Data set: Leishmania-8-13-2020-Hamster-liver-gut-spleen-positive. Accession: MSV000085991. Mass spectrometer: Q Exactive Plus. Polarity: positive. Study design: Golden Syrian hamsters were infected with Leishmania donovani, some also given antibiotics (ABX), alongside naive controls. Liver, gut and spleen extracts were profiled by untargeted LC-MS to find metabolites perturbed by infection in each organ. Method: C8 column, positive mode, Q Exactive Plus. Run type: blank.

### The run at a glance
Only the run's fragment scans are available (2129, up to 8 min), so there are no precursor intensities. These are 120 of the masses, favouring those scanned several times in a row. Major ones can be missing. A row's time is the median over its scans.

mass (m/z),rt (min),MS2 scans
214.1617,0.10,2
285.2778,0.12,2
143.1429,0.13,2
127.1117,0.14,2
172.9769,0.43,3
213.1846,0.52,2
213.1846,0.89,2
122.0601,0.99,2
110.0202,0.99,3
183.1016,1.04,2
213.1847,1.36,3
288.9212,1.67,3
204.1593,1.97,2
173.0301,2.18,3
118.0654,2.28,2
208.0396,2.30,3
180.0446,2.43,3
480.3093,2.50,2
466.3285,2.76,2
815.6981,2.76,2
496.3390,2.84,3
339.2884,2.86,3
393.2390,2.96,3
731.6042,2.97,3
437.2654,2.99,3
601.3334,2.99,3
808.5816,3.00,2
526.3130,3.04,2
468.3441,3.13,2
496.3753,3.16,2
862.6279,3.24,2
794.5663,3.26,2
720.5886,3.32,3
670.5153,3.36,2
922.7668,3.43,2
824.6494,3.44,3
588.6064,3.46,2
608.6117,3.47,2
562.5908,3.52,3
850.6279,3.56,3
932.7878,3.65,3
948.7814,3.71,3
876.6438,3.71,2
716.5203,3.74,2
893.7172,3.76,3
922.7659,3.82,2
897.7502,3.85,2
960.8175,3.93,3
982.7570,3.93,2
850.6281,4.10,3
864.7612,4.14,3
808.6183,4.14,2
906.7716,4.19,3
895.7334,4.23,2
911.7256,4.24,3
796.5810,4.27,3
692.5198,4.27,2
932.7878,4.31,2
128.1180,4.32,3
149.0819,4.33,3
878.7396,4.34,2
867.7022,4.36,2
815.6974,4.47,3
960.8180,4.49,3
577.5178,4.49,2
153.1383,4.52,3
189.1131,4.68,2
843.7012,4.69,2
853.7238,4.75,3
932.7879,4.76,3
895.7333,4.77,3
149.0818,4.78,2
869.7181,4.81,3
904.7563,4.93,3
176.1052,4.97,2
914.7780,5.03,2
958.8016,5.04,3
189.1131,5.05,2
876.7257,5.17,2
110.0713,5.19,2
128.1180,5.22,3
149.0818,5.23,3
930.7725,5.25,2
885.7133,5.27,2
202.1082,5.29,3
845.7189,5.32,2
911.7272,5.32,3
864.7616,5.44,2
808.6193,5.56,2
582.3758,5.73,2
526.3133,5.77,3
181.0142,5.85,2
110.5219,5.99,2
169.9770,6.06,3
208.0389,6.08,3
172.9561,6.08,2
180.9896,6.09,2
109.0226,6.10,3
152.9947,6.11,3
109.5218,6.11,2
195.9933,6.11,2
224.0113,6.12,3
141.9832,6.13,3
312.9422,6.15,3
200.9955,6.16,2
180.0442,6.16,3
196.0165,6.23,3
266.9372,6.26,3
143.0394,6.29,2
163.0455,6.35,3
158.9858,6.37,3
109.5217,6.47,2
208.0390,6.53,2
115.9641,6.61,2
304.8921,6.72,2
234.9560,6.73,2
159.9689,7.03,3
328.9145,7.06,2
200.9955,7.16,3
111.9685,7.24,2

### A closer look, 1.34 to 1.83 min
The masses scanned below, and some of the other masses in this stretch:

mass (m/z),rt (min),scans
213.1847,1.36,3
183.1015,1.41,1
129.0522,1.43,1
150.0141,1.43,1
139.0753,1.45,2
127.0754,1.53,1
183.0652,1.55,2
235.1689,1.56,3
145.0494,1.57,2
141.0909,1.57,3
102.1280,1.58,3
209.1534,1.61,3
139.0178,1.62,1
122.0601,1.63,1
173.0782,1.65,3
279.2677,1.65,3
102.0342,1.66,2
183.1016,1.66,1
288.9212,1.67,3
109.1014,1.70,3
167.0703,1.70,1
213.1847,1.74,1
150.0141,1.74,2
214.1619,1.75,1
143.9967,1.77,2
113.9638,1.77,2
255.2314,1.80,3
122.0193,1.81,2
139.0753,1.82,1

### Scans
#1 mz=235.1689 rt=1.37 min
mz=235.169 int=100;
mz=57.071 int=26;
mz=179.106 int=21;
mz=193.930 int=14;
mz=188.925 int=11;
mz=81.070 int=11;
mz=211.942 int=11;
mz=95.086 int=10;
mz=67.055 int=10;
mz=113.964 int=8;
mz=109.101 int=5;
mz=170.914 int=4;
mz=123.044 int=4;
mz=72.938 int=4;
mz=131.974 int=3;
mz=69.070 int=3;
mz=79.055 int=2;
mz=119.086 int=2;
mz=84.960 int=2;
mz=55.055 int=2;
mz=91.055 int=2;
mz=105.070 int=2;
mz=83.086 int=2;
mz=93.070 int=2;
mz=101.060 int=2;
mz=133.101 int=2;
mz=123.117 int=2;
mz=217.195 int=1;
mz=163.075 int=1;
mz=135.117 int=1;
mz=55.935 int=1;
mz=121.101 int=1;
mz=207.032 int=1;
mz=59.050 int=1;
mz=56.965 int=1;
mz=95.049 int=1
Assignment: Likely formula C15H22O2 ([M+H]+, ion C15H23O2+). Estimated probability 0.91.
Structure candidates for C15H22O2 [M+H]+, most likely first:
- 0.17 3,5-Ditert-butyl-4-hydroxybenzaldehyde, CC(C)(C)c1cc(C=O)cc(C(C)(C)C)c1O
- 0.13 3,5-Di-tert-butylsalicylaldehyde, CC(C)(C)c1cc(C=O)c(O)c(C(C)(C)C)c1
- 0.04 3,5-Di-tert-butylbenzoic acid, CC(C)(C)c1cc(C(=O)O)cc(C(C)(C)C)c1
- 0.66 something else
Peak formulas, by exact mass:
- 235.169: C15H23O2+ precursor
- 179.106: C11H15O2+ loss of C4H8
- 163.075: C10H11O2+ loss of C5H12
- 135.117: C10H15+
- 133.101: C10H13+
- 123.117: C9H15+
- 123.044: C7H7O2+
- 121.101: C9H13+
- 119.086: C9H11+
- 109.101: C8H13+
- 105.070: C8H9+
- 101.060: C5H9O2+
- 95.086: C7H11+
- 95.049: C6H7O+
- 93.070: C7H9+
- 91.055: C7H7+
- 83.086: C6H11+
- 81.070: C6H9+
- 79.055: C6H7+
- 69.070: C5H9+
- 67.055: C5H7+
- 59.050: C3H7O+
- 57.071: C4H9+
- 55.055: C4H7+

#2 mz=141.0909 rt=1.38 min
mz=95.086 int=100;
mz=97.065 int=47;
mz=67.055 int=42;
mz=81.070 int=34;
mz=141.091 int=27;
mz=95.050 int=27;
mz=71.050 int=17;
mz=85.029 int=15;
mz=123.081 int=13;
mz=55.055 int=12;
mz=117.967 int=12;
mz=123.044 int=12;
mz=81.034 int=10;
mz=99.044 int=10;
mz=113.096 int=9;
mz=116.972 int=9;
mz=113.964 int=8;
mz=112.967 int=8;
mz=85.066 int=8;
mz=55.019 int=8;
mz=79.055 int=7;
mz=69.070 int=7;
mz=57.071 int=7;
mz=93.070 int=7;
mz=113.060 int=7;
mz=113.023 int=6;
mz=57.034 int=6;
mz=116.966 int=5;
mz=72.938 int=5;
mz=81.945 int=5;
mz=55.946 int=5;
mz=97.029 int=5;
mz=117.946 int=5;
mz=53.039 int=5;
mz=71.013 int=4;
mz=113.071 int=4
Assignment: Likely formula C8H12O2 ([M+H]+, ion C8H13O2+). Estimated probability 0.73.
Structure candidates for C8H14O3 [M+H-H2O]+, most likely first:
- 0.10 2-Oxooctanoic acid, CCCCCCC(=O)C(=O)O
- 0.04 4-keto-n-caprylic acid, CCCCC(=O)CCC(=O)O
- 0.86 something else
Peak formulas, by exact mass:
- 141.091: C8H13O2+ precursor
- 123.081: C8H11O+ loss of H2O
- 113.096: C7H13O+ loss of CO
- 113.060: C6H9O2+ loss of C2H4
- 99.044: C5H7O2+ loss of C3H6
- 97.065: C6H9O+ loss of C2H4O
- 97.029: C5H5O2+ loss of C3H8
- 95.086: C7H11+ loss of CH2O2
- 95.050: C6H7O+ loss of C2H6O
- 93.070: C7H9+ loss of CH4O2
- 85.066: C5H9O+ loss of C3H4O
- 85.029: C4H5O2+ loss of C4H8
- 81.070: C6H9+ loss of C2H4O2
- 81.034: C5H5O+ loss of C3H8O
- 79.055: C6H7+ loss of C2H6O2
- 71.050: C4H7O+ loss of C4H6O
- 71.013: C3H3O2+ loss of C5H10
- 69.070: C5H9+ loss of C3H4O2
- 67.055: C5H7+ loss of C3H6O2
- 57.071: C4H9+ loss of C4H4O2
- 57.034: C3H5O+ loss of C5H8O
- 55.055: C4H7+ loss of C4H6O2
- 55.019: C3H3O+ loss of C5H10O
- 53.039: C4H5+ loss of C4H8O2

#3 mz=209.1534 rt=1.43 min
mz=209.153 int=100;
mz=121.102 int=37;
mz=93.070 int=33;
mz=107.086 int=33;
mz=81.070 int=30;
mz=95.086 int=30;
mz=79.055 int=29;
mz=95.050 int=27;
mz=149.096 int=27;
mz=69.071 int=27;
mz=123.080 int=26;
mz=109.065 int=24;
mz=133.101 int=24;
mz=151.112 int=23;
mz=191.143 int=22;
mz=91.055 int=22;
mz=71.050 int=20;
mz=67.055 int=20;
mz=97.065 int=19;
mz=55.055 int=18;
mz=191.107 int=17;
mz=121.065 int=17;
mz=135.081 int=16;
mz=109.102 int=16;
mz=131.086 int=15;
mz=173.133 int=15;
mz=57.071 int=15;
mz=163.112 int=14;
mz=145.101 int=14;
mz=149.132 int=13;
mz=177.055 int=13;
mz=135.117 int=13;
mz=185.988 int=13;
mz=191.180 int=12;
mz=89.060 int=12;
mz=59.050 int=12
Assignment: Composition C13H21O2+; not identified further. Estimated probability 1.00.
Peak formulas, by exact mass:
- 209.153: C13H21O2+ precursor
- 191.143: C13H19O+ loss of H2O
- 173.133: C13H17+ loss of 2 H2O
- 163.112: C11H15O+ loss of C2H6O
- 151.112: C10H15O+ loss of C3H6O
- 149.132: C11H17+ loss of C2H4O2
- 149.096: C10H13O+ loss of C3H8O
- 145.101: C11H13+
- 135.117: C10H15+ loss of C3H6O2
- 135.081: C9H11O+ loss of C4H10O
- 133.101: C10H13+ loss of C3H8O2
- 131.086: C10H11+
- 123.080: C8H11O+ loss of C5H10O
- 121.102: C9H13+ loss of C4H8O2
- 121.065: C8H9O+ loss of C5H12O
- 109.102: C8H13+
- 109.065: C7H9O+
- 107.086: C8H11+
- 97.065: C6H9O+
- 95.086: C7H11+
- 95.050: C6H7O+
- 93.070: C7H9+
- 91.055: C7H7+
- 81.070: C6H9+
- 79.055: C6H7+
- 71.050: C4H7O+
- 69.071: C5H9+
- 67.055: C5H7+
- 59.050: C3H7O+
- 57.071: C4H9+
- 55.055: C4H7+

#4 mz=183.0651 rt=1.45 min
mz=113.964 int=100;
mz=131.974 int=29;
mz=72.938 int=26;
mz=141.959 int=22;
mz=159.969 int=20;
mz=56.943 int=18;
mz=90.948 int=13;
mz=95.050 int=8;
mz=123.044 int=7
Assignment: Likely formula C9H10O4 ([M+H]+, ion C9H11O4+). Some main peaks are unassigned, so the spectrum may be mixed.

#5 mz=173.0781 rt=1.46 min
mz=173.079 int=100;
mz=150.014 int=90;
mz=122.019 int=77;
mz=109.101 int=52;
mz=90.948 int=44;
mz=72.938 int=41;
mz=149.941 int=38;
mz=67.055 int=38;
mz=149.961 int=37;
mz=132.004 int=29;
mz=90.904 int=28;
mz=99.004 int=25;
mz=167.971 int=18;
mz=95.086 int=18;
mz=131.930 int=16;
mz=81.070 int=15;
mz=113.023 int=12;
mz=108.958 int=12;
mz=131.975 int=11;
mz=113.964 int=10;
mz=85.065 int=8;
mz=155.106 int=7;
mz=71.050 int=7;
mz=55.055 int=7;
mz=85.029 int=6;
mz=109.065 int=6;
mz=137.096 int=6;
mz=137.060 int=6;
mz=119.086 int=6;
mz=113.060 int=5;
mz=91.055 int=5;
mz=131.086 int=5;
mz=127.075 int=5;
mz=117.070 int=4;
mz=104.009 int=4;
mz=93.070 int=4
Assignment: Tentative composition C6H14NaO4+. This spectrum alone may not be enough to confirm it. Some main peaks are unassigned, so the spectrum may be mixed.

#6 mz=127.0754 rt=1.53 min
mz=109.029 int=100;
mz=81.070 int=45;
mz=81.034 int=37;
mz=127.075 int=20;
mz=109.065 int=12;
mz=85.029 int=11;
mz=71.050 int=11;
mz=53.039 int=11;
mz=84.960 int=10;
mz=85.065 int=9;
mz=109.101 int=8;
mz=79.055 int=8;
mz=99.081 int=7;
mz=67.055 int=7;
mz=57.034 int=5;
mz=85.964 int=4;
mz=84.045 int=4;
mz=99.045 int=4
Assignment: Composition C7H11O2+; not identified further. Estimated probability 0.99.
Peak formulas, by exact mass:
- 127.075: C7H11O2+ precursor
- 109.065: C7H9O+ loss of H2O
- 99.081: C6H11O+ loss of CO
- 99.045: C5H7O2+ loss of C2H4
- 85.065: C5H9O+ loss of C2H2O
- 85.029: C4H5O2+ loss of C3H6
- 81.070: C6H9+ loss of CH2O2
- 81.034: C5H5O+ loss of C2H6O
- 79.055: C6H7+ loss of CH4O2
- 71.050: C4H7O+ loss of C3H4O
- 67.055: C5H7+ loss of C2H4O2
- 57.034: C3H5O+ loss of C4H6O
- 53.039: C4H5+ loss of C3H6O2

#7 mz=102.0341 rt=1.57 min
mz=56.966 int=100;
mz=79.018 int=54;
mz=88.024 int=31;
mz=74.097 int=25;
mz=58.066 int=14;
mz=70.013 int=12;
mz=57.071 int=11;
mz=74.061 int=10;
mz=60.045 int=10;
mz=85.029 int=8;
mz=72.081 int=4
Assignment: Formula: undetermined. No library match.

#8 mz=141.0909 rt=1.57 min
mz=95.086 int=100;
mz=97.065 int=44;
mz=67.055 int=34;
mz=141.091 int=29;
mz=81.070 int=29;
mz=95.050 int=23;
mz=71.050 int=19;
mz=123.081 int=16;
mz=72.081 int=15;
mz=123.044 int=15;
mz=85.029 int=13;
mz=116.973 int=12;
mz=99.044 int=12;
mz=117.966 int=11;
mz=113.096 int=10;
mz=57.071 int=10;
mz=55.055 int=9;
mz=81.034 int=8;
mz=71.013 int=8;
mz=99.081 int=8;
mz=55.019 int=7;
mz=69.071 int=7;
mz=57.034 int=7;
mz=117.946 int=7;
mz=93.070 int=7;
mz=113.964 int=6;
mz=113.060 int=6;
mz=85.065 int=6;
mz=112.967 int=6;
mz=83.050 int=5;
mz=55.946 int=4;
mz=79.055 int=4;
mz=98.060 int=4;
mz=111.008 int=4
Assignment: Likely formula C8H12O2 ([M+H]+, ion C8H13O2+). Estimated probability 0.73.
Structure candidates for C8H14O3 [M+H-H2O]+, most likely first:
- 0.10 2-Oxooctanoic acid, CCCCCCC(=O)C(=O)O
- 0.04 4-keto-n-caprylic acid, CCCCC(=O)CCC(=O)O
- 0.86 something else
Peak formulas, by exact mass:
- 141.091: C8H13O2+ precursor
- 123.081: C8H11O+ loss of H2O
- 113.096: C7H13O+ loss of CO
- 113.060: C6H9O2+ loss of C2H4
- 99.081: C6H11O+ loss of C2H2O
- 99.044: C5H7O2+ loss of C3H6
- 97.065: C6H9O+ loss of C2H4O
- 95.086: C7H11+ loss of CH2O2
- 95.050: C6H7O+ loss of C2H6O
- 93.070: C7H9+ loss of CH4O2
- 85.065: C5H9O+ loss of C3H4O
- 85.029: C4H5O2+ loss of C4H8
- 83.050: C5H7O+ loss of C3H6O
- 81.070: C6H9+ loss of C2H4O2
- 81.034: C5H5O+ loss of C3H8O
- 79.055: C6H7+ loss of C2H6O2
- 71.050: C4H7O+ loss of C4H6O
- 71.013: C3H3O2+ loss of C5H10
- 69.071: C5H9+ loss of C3H4O2
- 67.055: C5H7+ loss of C3H6O2
- 57.071: C4H9+ loss of C4H4O2
- 57.034: C3H5O+ loss of C5H8O
- 55.055: C4H7+ loss of C4H6O2
- 55.019: C3H3O+ loss of C5H10O

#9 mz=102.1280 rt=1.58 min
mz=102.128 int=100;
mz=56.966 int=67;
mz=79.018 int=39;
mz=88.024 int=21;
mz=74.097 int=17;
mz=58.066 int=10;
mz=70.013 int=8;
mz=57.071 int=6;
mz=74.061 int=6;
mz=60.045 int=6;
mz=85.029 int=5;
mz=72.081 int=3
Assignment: Composition C6H16N+; not identified further.

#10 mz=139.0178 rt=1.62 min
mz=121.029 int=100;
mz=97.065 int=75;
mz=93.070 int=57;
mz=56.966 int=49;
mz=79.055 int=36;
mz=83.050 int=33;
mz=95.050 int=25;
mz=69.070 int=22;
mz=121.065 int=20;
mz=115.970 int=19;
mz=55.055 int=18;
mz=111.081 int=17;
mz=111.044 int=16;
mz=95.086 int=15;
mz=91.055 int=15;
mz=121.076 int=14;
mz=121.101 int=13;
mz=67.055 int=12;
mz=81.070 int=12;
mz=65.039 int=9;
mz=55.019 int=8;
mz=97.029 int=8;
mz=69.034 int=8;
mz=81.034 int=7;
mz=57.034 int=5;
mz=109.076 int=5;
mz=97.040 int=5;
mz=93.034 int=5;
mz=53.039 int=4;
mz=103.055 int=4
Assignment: Fragments with one fitting formula: 65.039 C5H5+, 57.034 C3H5O+, 55.055 C4H7+. Formula: undetermined. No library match.

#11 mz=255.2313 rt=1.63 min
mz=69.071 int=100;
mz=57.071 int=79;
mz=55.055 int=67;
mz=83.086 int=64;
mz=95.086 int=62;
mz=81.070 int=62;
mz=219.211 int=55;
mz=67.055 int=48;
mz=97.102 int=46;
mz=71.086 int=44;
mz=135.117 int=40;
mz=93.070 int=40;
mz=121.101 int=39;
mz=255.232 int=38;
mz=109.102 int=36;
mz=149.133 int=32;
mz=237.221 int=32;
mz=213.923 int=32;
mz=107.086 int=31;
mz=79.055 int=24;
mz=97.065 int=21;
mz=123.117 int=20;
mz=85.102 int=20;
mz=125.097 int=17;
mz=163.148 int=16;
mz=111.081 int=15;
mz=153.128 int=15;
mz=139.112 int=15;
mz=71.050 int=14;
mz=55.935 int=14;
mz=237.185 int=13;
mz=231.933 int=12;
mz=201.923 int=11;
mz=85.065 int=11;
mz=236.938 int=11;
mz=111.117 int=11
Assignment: Composition C16H31O2+; not identified further. Estimated probability 1.00.
Peak formulas, by exact mass:
- 255.232: C16H31O2+ precursor
- 219.211: C16H27+ loss of 2 H2O
- 153.128: C10H17O+
- 139.112: C9H15O+
- 135.117: C10H15+
- 125.097: C8H13O+
- 123.117: C9H15+
- 121.101: C9H13+
- 111.117: C8H15+
- 111.081: C7H11O+
- 109.102: C8H13+
- 107.086: C8H11+
- 97.102: C7H13+
- 97.065: C6H9O+
- 95.086: C7H11+
- 93.070: C7H9+
- 85.102: C6H13+
- 85.065: C5H9O+
- 83.086: C6H11+
- 81.070: C6H9+
- 79.055: C6H7+
- 71.086: C5H11+
- 71.050: C4H7O+
- 69.071: C5H9+
- 67.055: C5H7+
- 57.071: C4H9+
- 55.055: C4H7+

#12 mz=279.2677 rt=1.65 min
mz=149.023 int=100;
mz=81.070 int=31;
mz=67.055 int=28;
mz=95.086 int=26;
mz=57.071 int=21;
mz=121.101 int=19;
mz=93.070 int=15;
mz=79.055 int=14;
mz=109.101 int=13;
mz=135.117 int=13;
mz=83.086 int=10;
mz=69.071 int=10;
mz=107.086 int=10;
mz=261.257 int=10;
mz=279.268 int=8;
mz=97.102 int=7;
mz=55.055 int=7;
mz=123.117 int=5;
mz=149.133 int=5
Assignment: Composition C19H35O+; not identified further. Estimated probability 0.98.
Peak formulas, by exact mass:
- 279.268: C19H35O+ precursor
- 149.133: C11H17+
- 135.117: C10H15+
- 123.117: C9H15+
- 121.101: C9H13+
- 109.101: C8H13+
- 107.086: C8H11+
- 97.102: C7H13+
- 95.086: C7H11+
- 93.070: C7H9+
- 83.086: C6H11+
- 81.070: C6H9+
- 79.055: C6H7+
- 69.071: C5H9+
- 67.055: C5H7+
- 57.071: C4H9+
- 55.055: C4H7+

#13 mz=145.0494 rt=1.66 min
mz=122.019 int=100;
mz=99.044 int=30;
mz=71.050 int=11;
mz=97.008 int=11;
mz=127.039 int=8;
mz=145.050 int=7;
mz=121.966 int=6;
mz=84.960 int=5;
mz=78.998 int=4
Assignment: Composition C6H9O4+; not identified further. Some main peaks are unassigned, so the spectrum may be mixed.

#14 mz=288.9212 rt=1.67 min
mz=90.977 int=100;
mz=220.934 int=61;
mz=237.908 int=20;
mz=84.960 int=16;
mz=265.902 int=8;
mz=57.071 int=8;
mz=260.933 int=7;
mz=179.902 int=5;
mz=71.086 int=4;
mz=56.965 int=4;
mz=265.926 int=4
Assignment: Reads as inorganic or metal-containing ion. Estimated probability 0.80.

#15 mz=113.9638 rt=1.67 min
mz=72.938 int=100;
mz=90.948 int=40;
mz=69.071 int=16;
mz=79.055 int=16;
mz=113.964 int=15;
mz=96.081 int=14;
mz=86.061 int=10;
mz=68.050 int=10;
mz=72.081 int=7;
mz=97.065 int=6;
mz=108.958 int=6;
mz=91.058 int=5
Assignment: Likely iron adduct ion: FeC2H4NO+. Estimated probability 0.97.

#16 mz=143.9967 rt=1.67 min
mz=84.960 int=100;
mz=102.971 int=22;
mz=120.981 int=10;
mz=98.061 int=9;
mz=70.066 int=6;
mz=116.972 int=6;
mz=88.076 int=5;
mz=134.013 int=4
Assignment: Likely calcium adduct ion: CaC4H5N2Na+. Estimated probability 0.80.

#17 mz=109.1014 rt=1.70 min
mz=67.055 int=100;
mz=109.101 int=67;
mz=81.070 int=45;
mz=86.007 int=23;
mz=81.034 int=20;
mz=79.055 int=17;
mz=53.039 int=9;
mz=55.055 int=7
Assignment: Tentative composition C8H13+. Estimated probability 0.63.
Peak formulas, by exact mass:
- 109.101: C8H13+ precursor
- 81.070: C6H9+ loss of C2H4
- 79.055: C6H7+ loss of C2H6
- 67.055: C5H7+ loss of C3H6
- 55.055: C4H7+ loss of C4H6
- 53.039: C4H5+ loss of C4H8

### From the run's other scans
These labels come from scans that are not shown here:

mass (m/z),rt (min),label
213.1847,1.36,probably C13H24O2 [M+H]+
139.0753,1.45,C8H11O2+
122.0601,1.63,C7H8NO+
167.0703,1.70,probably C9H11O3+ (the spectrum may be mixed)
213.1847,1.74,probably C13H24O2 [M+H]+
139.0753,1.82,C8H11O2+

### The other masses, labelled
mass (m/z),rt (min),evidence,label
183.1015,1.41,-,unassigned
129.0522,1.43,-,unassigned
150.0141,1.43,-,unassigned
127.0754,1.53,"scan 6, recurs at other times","C7H11O2+ (perhaps background, or a peak's tail)"
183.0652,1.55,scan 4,probably C9H10O4 [M+H]+ (the spectrum may be mixed)
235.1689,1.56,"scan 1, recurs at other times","probably C15H22O2 [M+H]+ (perhaps background, or a peak's tail)"
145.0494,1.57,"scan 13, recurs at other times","probably C6H9O4+ (the spectrum may be mixed) (perhaps background, or a peak's tail)"
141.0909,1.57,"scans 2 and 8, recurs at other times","probably C8H12O2 [M+H]+ (perhaps background, or a peak's tail)"
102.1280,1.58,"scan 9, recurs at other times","probably C6H16N+ (perhaps background, or a peak's tail)"
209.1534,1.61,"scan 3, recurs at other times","C13H21O2+ (perhaps background, or a peak's tail)"
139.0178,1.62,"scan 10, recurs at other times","unassigned (perhaps background, or a peak's tail)"
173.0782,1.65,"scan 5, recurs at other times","tentatively C6H14NaO4+ (the spectrum may be mixed) (perhaps background, or a peak's tail)"
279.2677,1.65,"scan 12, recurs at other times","C19H35O+ (perhaps background, or a peak's tail)"
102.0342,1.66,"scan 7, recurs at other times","unassigned (perhaps background, or a peak's tail)"
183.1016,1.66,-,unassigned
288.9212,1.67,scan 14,probably an inorganic or metal-containing ion
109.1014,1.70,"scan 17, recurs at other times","tentatively C8H13+ (perhaps background, or a peak's tail)"
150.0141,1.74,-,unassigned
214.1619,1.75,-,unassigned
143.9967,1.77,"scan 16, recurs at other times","probably a calcium adduct ion (perhaps background, or a peak's tail)"
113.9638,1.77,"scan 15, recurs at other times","probably an iron adduct ion (perhaps background, or a peak's tail)"
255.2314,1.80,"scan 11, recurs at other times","C16H31O2+ (perhaps background, or a peak's tail)"
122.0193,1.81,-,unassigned